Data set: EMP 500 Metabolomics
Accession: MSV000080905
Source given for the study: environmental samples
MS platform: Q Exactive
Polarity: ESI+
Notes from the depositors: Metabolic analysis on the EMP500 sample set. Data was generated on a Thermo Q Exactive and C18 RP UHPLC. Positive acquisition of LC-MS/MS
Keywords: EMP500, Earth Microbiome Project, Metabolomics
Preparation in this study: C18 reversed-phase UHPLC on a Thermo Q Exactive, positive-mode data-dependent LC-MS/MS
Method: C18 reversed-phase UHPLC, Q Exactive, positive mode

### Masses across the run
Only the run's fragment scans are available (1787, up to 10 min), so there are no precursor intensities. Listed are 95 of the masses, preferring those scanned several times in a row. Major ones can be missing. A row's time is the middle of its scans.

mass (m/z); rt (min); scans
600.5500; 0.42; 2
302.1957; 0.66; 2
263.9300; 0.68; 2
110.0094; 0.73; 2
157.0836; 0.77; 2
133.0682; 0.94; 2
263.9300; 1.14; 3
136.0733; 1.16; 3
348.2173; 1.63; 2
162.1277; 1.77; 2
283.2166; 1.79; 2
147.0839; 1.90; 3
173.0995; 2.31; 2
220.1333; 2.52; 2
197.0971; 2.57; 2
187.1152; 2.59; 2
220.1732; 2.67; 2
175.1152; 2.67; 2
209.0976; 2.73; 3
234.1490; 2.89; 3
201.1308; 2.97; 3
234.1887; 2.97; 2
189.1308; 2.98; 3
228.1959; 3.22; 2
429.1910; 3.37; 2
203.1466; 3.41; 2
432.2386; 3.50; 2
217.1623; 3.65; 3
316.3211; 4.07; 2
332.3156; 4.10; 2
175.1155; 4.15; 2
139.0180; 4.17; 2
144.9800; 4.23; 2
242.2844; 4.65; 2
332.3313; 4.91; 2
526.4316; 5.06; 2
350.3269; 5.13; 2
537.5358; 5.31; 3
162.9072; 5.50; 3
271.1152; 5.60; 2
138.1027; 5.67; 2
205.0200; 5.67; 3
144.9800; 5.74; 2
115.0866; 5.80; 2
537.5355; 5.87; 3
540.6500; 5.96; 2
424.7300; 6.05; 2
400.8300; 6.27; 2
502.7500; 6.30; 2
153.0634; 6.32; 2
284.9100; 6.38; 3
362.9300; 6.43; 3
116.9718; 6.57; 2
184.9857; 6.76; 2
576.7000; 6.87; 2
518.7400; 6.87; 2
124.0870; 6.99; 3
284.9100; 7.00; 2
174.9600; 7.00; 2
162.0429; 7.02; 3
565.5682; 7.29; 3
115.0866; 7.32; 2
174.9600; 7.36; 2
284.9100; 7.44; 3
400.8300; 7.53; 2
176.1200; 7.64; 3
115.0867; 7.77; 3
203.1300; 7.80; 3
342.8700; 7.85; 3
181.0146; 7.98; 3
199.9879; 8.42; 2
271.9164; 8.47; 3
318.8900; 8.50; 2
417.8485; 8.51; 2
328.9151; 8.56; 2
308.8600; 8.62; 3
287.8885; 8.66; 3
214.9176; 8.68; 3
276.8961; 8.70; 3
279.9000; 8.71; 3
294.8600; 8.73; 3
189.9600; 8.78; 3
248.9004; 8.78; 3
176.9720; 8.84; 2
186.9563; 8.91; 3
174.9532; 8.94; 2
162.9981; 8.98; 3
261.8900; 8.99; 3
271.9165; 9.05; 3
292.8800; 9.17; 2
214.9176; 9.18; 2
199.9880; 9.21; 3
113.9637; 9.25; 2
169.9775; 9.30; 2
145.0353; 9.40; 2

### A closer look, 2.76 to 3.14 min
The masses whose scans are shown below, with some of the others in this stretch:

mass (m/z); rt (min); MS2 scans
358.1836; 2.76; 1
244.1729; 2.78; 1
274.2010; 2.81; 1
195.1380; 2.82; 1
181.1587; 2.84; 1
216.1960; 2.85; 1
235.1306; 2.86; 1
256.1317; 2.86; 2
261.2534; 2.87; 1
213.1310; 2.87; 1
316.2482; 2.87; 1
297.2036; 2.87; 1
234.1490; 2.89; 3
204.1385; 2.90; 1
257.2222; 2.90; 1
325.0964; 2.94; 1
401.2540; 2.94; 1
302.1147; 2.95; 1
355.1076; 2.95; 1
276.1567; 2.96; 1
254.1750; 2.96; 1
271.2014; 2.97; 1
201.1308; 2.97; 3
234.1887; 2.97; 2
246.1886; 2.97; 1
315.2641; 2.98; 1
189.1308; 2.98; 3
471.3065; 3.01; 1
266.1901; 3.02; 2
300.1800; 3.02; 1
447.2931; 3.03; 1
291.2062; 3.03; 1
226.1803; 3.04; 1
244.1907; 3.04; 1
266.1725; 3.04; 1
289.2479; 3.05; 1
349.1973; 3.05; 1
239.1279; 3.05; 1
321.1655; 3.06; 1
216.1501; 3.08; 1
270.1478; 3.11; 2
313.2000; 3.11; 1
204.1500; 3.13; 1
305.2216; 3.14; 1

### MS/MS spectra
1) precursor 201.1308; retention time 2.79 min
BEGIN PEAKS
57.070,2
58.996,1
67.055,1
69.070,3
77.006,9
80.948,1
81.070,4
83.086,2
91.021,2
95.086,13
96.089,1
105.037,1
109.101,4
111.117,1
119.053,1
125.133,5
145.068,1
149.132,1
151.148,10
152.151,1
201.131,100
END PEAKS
The ion is C11H21OS+.
Assigned peaks: m/z 57.070 C4H9+ | m/z 67.055 C5H7+ | m/z 69.070 C5H9+ | m/z 77.006 C2H5OS+ | m/z 81.070 C6H9+ | m/z 83.086 C6H11+ | m/z 91.021 C3H7OS+ | m/z 95.086 C7H11+ | m/z 109.101 C8H13+ loss of C3H8OS | m/z 111.117 C8H15+ loss of C3H6OS | m/z 119.053 C5H11OS+ loss of C6H10 | m/z 125.133 C9H17+ loss of C2H4OS | m/z 145.068 C7H13OS+ loss of C4H8 | m/z 149.132 C11H17+ | m/z 151.148 C11H19+ loss of H2OS | m/z 201.131 C11H21OS+ precursor

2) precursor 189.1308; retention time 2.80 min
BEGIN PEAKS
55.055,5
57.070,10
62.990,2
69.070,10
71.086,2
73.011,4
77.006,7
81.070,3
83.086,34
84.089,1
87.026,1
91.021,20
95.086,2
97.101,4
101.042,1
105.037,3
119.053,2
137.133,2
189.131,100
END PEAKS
Ion C10H21OS+, likely [M+H]+ of C10H20OS; structure open.
Assigned peaks: m/z 55.055 C4H7+ | m/z 57.070 C4H9+ | m/z 62.990 CH3OS+ | m/z 69.070 C5H9+ | m/z 71.086 C5H11+ | m/z 73.011 C3H5S+ | m/z 77.006 C2H5OS+ | m/z 81.070 C6H9+ | m/z 83.086 C6H11+ | m/z 91.021 C3H7OS+ loss of C7H14 | m/z 95.086 C7H11+ | m/z 97.101 C7H13+ loss of C3H8OS | m/z 105.037 C4H9OS+ loss of C6H12 | m/z 119.053 C5H11OS+ loss of C5H10 | m/z 137.133 C10H17+ | m/z 189.131 C10H21OS+ precursor

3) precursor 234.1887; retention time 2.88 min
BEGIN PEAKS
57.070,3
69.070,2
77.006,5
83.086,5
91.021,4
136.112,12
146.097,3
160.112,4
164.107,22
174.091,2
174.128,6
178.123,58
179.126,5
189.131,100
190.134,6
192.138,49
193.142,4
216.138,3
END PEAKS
Losses from the precursor: C2H7N to 189.131. No confident formula. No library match.

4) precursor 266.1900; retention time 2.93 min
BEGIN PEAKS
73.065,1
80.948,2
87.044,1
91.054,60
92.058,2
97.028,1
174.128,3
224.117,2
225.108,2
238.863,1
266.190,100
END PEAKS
Tentative composition C19H24N+.
Assigned peaks: m/z 91.054 C7H7+ | m/z 174.128 C12H16N+ loss of C7H8 | m/z 266.190 C19H24N+ precursor

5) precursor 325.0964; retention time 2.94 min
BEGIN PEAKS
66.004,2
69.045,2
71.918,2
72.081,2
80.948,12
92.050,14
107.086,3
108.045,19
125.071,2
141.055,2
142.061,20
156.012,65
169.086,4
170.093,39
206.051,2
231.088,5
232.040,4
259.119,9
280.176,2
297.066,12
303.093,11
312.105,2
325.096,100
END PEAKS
Ion C13H17N4O4S+, likely [M+H]+ of C13H16N4O4S; structure open. Class: Benzene and substituted derivatives.
Assigned peaks: m/z 92.050 C6H6N+ | m/z 107.086 C8H11+ | m/z 108.045 C6H6NO+ | m/z 142.061 C5H8N3O2+ | m/z 156.012 C6H6NO2S+ | m/z 169.086 C9H13O3+ | m/z 170.093 C7H12N3O2+ | m/z 231.088 C11H11N4O2+ loss of C2H6O2S | m/z 232.040 C7H10N3O4S+ loss of C6H7N | m/z 259.119 C13H15N4O2+ loss of H2O2S | m/z 297.066 C11H13N4O4S+ loss of C2H4 | m/z 325.096 C13H17N4O4S+ precursor
Possible structures for C13H16N4O4S [M+H]+ (probability): 0.09 CCOc1nc(NS(=O)(=O)c2ccc(N)cc2)cc(OC)n1 (in silico) | 0.05 CCOc1cc(NS(=O)(=O)c2ccc(N)cc2)nc(OC)n1 (in silico) | 0.03 CCOc1cc(OC)nc(NS(=O)(=O)c2ccc(N)cc2)n1 (in silico) | 0.83 none of these

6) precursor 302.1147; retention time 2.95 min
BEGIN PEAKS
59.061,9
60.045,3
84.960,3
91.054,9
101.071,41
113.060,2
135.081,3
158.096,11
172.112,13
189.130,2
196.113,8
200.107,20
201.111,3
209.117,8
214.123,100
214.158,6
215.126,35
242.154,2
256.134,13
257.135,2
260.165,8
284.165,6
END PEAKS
Fragments with one fitting formula: 172.112 C12H14N+, 158.096 C11H12N+, 101.071 C4H9N2O+, 91.054 C7H7+, 59.061 C2H7N2+. No confident formula. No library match.

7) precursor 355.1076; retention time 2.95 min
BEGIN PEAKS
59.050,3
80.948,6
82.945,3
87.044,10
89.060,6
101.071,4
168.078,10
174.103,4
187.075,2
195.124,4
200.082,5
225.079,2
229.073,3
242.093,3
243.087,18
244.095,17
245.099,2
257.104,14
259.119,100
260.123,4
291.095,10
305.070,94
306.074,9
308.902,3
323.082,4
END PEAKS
Ion C14H19N4O5S+, likely [M+H]+ of C14H18N4O5S; structure open.
Assigned peaks: m/z 87.044 C4H7O2+ | m/z 89.060 C4H9O2+ | m/z 101.071 C4H9N2O+ | m/z 168.078 C7H10N3O2+ | m/z 200.082 C11H10N3O+ | m/z 243.087 C12H11N4O2+ | m/z 244.095 C12H12N4O2+• | m/z 257.104 C13H13N4O2+ | m/z 259.119 C13H15N4O2+ loss of CH4O3S | m/z 305.070 C13H13N4O3S+ | m/z 323.082 C13H15N4O4S+ loss of CH4O

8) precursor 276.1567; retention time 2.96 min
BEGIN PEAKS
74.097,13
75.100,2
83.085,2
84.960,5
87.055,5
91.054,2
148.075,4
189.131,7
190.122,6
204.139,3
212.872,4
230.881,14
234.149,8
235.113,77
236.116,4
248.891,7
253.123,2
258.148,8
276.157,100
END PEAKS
The ion is C14H23NNaO3+. This ion alone may not settle the call.

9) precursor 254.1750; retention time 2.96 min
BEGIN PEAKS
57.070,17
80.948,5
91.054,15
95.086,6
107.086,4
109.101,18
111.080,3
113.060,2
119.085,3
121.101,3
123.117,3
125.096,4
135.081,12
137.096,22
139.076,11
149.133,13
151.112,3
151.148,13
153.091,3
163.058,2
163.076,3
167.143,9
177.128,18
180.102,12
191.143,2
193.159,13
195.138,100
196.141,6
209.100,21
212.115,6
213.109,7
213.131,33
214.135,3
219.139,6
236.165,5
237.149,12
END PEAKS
The ion is C14H24NO3+. May be an in-source fragment.
Assigned peaks: m/z 57.070 C4H9+ | m/z 91.054 C7H7+ | m/z 95.086 C7H11+ | m/z 109.101 C8H13+ | m/z 125.096 C8H13O+ | m/z 135.081 C9H11O+ | m/z 137.096 C9H13O+ | m/z 139.076 C8H11O2+ | m/z 149.133 C11H17+ | m/z 151.148 C11H19+ | m/z 167.143 C11H19O+ loss of C3H5NO2 | m/z 177.128 C12H17O+ loss of C2H7NO2 | m/z 180.102 C10H14NO2+ loss of C4H10O | m/z 193.159 C13H21O+ loss of CH3NO2 | m/z 195.138 C12H19O2+ loss of C2H5NO | m/z 219.139 C14H19O2+ loss of H2O + NH3 | m/z 236.165 C14H22NO2+ loss of H2O | m/z 237.149 C14H21O3+ loss of NH3

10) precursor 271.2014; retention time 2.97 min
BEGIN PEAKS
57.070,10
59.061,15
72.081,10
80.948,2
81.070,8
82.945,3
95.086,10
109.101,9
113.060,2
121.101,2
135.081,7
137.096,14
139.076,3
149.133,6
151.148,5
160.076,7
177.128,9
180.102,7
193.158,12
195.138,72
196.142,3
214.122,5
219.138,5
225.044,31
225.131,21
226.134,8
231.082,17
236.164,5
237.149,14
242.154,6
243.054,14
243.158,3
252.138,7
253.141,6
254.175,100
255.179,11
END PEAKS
The ion is C14H27N2O3+.
Assigned peaks: m/z 57.070 C4H9+ | m/z 59.061 C2H7N2+ | m/z 72.081 C4H10N+ | m/z 81.070 C6H9+ | m/z 95.086 C7H11+ | m/z 109.101 C8H13+ | m/z 135.081 C9H11O+ | m/z 137.096 C9H13O+ | m/z 149.133 C11H17+ | m/z 151.148 C11H19+ | m/z 177.128 C12H17O+ | m/z 193.158 C13H21O+ loss of CH6N2O2 | m/z 195.138 C12H19O2+ loss of C2H8N2O | m/z 236.164 C14H22NO2+ loss of H2O + NH3 | m/z 254.175 C14H24NO3+ loss of NH3

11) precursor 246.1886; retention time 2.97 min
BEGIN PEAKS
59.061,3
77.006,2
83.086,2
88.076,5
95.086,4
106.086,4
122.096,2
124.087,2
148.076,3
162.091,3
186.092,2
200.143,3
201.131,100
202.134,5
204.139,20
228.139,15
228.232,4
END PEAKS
Losses from the precursor: C2H7N to 201.131. Ranked ion formulas (unconfirmed): C13H28NOS+ 0.14. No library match.

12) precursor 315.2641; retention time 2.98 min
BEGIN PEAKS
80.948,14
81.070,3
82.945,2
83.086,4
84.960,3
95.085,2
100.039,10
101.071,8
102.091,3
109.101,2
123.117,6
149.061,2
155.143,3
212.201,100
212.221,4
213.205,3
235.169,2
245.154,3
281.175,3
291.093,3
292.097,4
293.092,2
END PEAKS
The ion is C17H35N2O3+.
Assigned peaks: m/z 100.039 C4H6NO2+ | m/z 101.071 C4H9N2O+ | m/z 123.117 C9H15+ | m/z 212.201 C13H26NO+
Possible structures for C17H34N2O3 [M+H]+ (probability): 0.53 2-[3-(decanoylamino)propyl-dimethylazaniumyl]acetate, CCCCCCCCCC(=O)NCCC[N+](C)(C)CC(=O)[O-] | 0.47 none of these

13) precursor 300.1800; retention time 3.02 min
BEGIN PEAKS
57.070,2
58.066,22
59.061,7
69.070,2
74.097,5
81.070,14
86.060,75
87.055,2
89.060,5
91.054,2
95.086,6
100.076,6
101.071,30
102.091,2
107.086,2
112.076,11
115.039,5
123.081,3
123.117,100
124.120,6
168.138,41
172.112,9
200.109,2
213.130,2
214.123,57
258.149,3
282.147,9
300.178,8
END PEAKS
The ion is C15H26NO5+.
Assigned peaks: m/z 58.066 C3H8N+ | m/z 74.097 C4H12N+ | m/z 81.070 C6H9+ | m/z 86.060 C4H8NO+ | m/z 89.060 C4H9O2+ | m/z 95.086 C7H11+ | m/z 100.076 C5H10NO+ | m/z 112.076 C6H10NO+ | m/z 115.039 C5H7O3+ | m/z 123.117 C9H15+ | m/z 168.138 C10H18NO+ | m/z 172.112 C12H14N+ | m/z 214.123 C14H16NO+ | m/z 300.178 C15H26NO5+ precursor

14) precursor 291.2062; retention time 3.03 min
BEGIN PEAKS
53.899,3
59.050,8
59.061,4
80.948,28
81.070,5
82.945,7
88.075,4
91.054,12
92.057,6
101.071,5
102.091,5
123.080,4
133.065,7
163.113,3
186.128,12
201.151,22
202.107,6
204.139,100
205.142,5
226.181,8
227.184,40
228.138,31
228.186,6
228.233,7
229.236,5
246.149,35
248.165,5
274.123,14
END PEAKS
Tentative composition C17H27N2O2+.
Assigned peaks: m/z 59.050 C3H7O+ | m/z 59.061 C2H7N2+ | m/z 81.070 C6H9+ | m/z 91.054 C7H7+ | m/z 101.071 C4H9N2O+ | m/z 102.091 C5H12NO+ | m/z 123.080 C8H11O+ | m/z 133.065 C9H9O+ | m/z 186.128 C13H16N+ | m/z 201.151 C14H19N+• | m/z 204.139 C13H18NO+ loss of C4H9NO | m/z 226.181 C13H24NO2+ loss of C4H3N | m/z 228.138 C15H18NO+ | m/z 246.149 C15H20NO2+ loss of C2H7N | m/z 248.165 C15H22NO2+ loss of C2H5N

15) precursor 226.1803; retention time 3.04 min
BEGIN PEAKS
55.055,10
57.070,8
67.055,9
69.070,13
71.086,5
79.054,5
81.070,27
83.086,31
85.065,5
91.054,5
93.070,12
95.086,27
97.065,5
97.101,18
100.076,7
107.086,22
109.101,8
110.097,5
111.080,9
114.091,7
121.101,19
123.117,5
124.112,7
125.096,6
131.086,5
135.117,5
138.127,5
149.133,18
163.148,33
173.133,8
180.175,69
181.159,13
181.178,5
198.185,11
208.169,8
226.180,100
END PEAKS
Level 3: related to the [M+H-H2O]+ ion of Brassylic acid, O=C(O)CCCCCCCCCCCC(=O)O, with +HN -O (-0.9840 Da). That gives C13H24NO2+. Most simply O replaced by NH (such as acid to amide), position undetermined. Treat the relationship as a lead only.
Assigned peaks: m/z 79.054 C6H7+ | m/z 81.070 C6H9+ | m/z 83.086 C6H11+ | m/z 85.065 C5H9O+ | m/z 91.054 C7H7+ | m/z 93.070 C7H9+ | m/z 95.086 C7H11+ | m/z 97.065 C6H9O+ | m/z 97.101 C7H13+ | m/z 100.076 C5H10NO+ | m/z 107.086 C8H11+ | m/z 109.101 C8H13+ | m/z 110.097 C7H12N+ | m/z 111.080 C7H11O+ | m/z 114.091 C6H12NO+ | m/z 121.101 C9H13+ | m/z 123.117 C9H15+ | m/z 124.112 C8H14N+ | m/z 125.096 C8H13O+ | m/z 131.086 C10H11+ | m/z 135.117 C10H15+ loss of C3H9NO2 | m/z 138.127 C9H16N+ loss of C4H8O2 | m/z 149.133 C11H17+ loss of C2H7NO2 | m/z 163.148 C12H19+ loss of CH5NO2 | m/z 173.133 C13H17+ loss of 2 H2O + NH3 | m/z 180.175 C12H22N+ loss of CH2O2 | m/z 181.159 C12H21O+ loss of CH3NO | m/z 208.169 C13H22NO+ loss of H2O | m/z 226.180 C13H24NO2+ precursor

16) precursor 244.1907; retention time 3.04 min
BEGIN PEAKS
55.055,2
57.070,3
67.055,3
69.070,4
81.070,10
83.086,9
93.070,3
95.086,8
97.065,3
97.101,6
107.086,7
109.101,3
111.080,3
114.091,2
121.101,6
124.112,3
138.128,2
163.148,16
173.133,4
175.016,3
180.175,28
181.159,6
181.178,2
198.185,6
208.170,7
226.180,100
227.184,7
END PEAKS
Ion C13H26NO3+, likely [M+H]+ of C13H25NO3; structure open. Class: Fatty Acyls.
Assigned peaks: m/z 81.070 C6H9+ | m/z 83.086 C6H11+ | m/z 95.086 C7H11+ | m/z 97.101 C7H13+ | m/z 107.086 C8H11+ | m/z 121.101 C9H13+ | m/z 163.148 C12H19+ | m/z 173.133 C13H17+ | m/z 180.175 C12H22N+ loss of CH2O2 + H2O | m/z 181.159 C12H21O+ loss of CH5NO2 | m/z 198.185 C12H24NO+ loss of CH2O2 | m/z 208.170 C13H22NO+ loss of 2 H2O | m/z 226.180 C13H24NO2+ loss of H2O
Possible structures for C13H25NO3 [M+H]+ (probability): 0.21 13-amino-13-oxotridecanoic acid, NC(=O)CCCCCCCCCCCC(=O)O (in silico) | 0.79 none of these

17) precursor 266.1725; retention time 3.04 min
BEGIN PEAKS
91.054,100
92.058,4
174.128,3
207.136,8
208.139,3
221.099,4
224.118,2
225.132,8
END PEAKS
Comes out with scan 16, and the two masses fit one molecule, C13H25NO3, as [M+H]+ there and [M+Na]+ here. The ion is then C13H25NNaO3+.
Assigned peaks: m/z 91.054 C7H7+ | m/z 207.136 C11H20NaO2+ loss of C2H5NO

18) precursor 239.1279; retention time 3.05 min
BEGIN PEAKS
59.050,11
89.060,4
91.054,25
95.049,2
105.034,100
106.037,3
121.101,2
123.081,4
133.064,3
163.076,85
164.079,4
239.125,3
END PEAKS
Ion C13H19O4+, likely [M+H]+ of C13H18O4; structure open. Class: Benzene and substituted derivatives.
Assigned peaks: m/z 59.050 C3H7O+ | m/z 91.054 C7H7+ | m/z 105.034 C7H5O+ | m/z 123.081 C8H11O+ | m/z 163.076 C10H11O2+ loss of C3H8O2

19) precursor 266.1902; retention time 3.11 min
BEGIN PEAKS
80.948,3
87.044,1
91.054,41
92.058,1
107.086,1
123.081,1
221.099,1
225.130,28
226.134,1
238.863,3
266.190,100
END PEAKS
Tentative composition C19H24N+.
Assigned peaks: m/z 91.054 C7H7+ | m/z 266.190 C19H24N+ precursor

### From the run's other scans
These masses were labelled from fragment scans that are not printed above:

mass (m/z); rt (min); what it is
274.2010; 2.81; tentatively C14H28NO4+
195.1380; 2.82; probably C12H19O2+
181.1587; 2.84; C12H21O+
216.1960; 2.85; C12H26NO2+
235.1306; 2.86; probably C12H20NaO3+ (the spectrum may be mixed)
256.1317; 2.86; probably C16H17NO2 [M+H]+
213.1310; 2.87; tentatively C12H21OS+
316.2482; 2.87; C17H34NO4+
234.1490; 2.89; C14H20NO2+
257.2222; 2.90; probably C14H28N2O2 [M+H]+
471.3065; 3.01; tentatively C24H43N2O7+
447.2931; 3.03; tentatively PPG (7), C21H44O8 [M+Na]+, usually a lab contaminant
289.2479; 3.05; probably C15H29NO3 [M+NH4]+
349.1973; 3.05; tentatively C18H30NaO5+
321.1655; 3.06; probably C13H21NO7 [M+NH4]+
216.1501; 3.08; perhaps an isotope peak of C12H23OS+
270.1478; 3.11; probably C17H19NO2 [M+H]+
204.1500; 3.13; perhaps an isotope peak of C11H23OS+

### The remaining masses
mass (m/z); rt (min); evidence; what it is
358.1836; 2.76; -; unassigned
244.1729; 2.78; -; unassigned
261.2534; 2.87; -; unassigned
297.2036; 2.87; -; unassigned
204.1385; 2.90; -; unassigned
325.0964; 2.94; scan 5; probably C13H16N4O4S [M+H]+
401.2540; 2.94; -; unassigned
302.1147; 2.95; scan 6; unassigned
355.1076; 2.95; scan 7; probably C14H18N4O5S [M+H]+
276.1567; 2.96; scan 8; probably C14H23NNaO3+
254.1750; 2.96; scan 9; C14H24NO3+
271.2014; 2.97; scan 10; C14H27N2O3+
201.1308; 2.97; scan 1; C11H21OS+
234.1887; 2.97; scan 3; unassigned
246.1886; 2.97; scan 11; unassigned
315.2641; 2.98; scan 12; C17H35N2O3+
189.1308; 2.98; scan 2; probably C10H20OS [M+H]+
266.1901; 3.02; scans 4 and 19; tentatively C19H24N+
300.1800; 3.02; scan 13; C15H26NO5+
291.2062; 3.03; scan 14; tentatively C17H27N2O2+
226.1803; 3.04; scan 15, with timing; probably [M+H-H2O]+ of the molecule that gives 244.1907 (C13H25NO3)
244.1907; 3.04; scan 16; probably C13H25NO3 [M+H]+
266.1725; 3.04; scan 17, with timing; probably [M+Na]+ of the molecule that gives 244.1907 (C13H25NO3)
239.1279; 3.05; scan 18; probably C13H18O4 [M+H]+
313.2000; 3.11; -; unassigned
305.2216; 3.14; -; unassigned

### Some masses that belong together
- At 3.04 min, 3 masses probably come from one molecule, C13H25NO3: 244.1907 [M+H]+, 266.1725 [M+Na]+ and 226.1803 [M+H-H2O]+.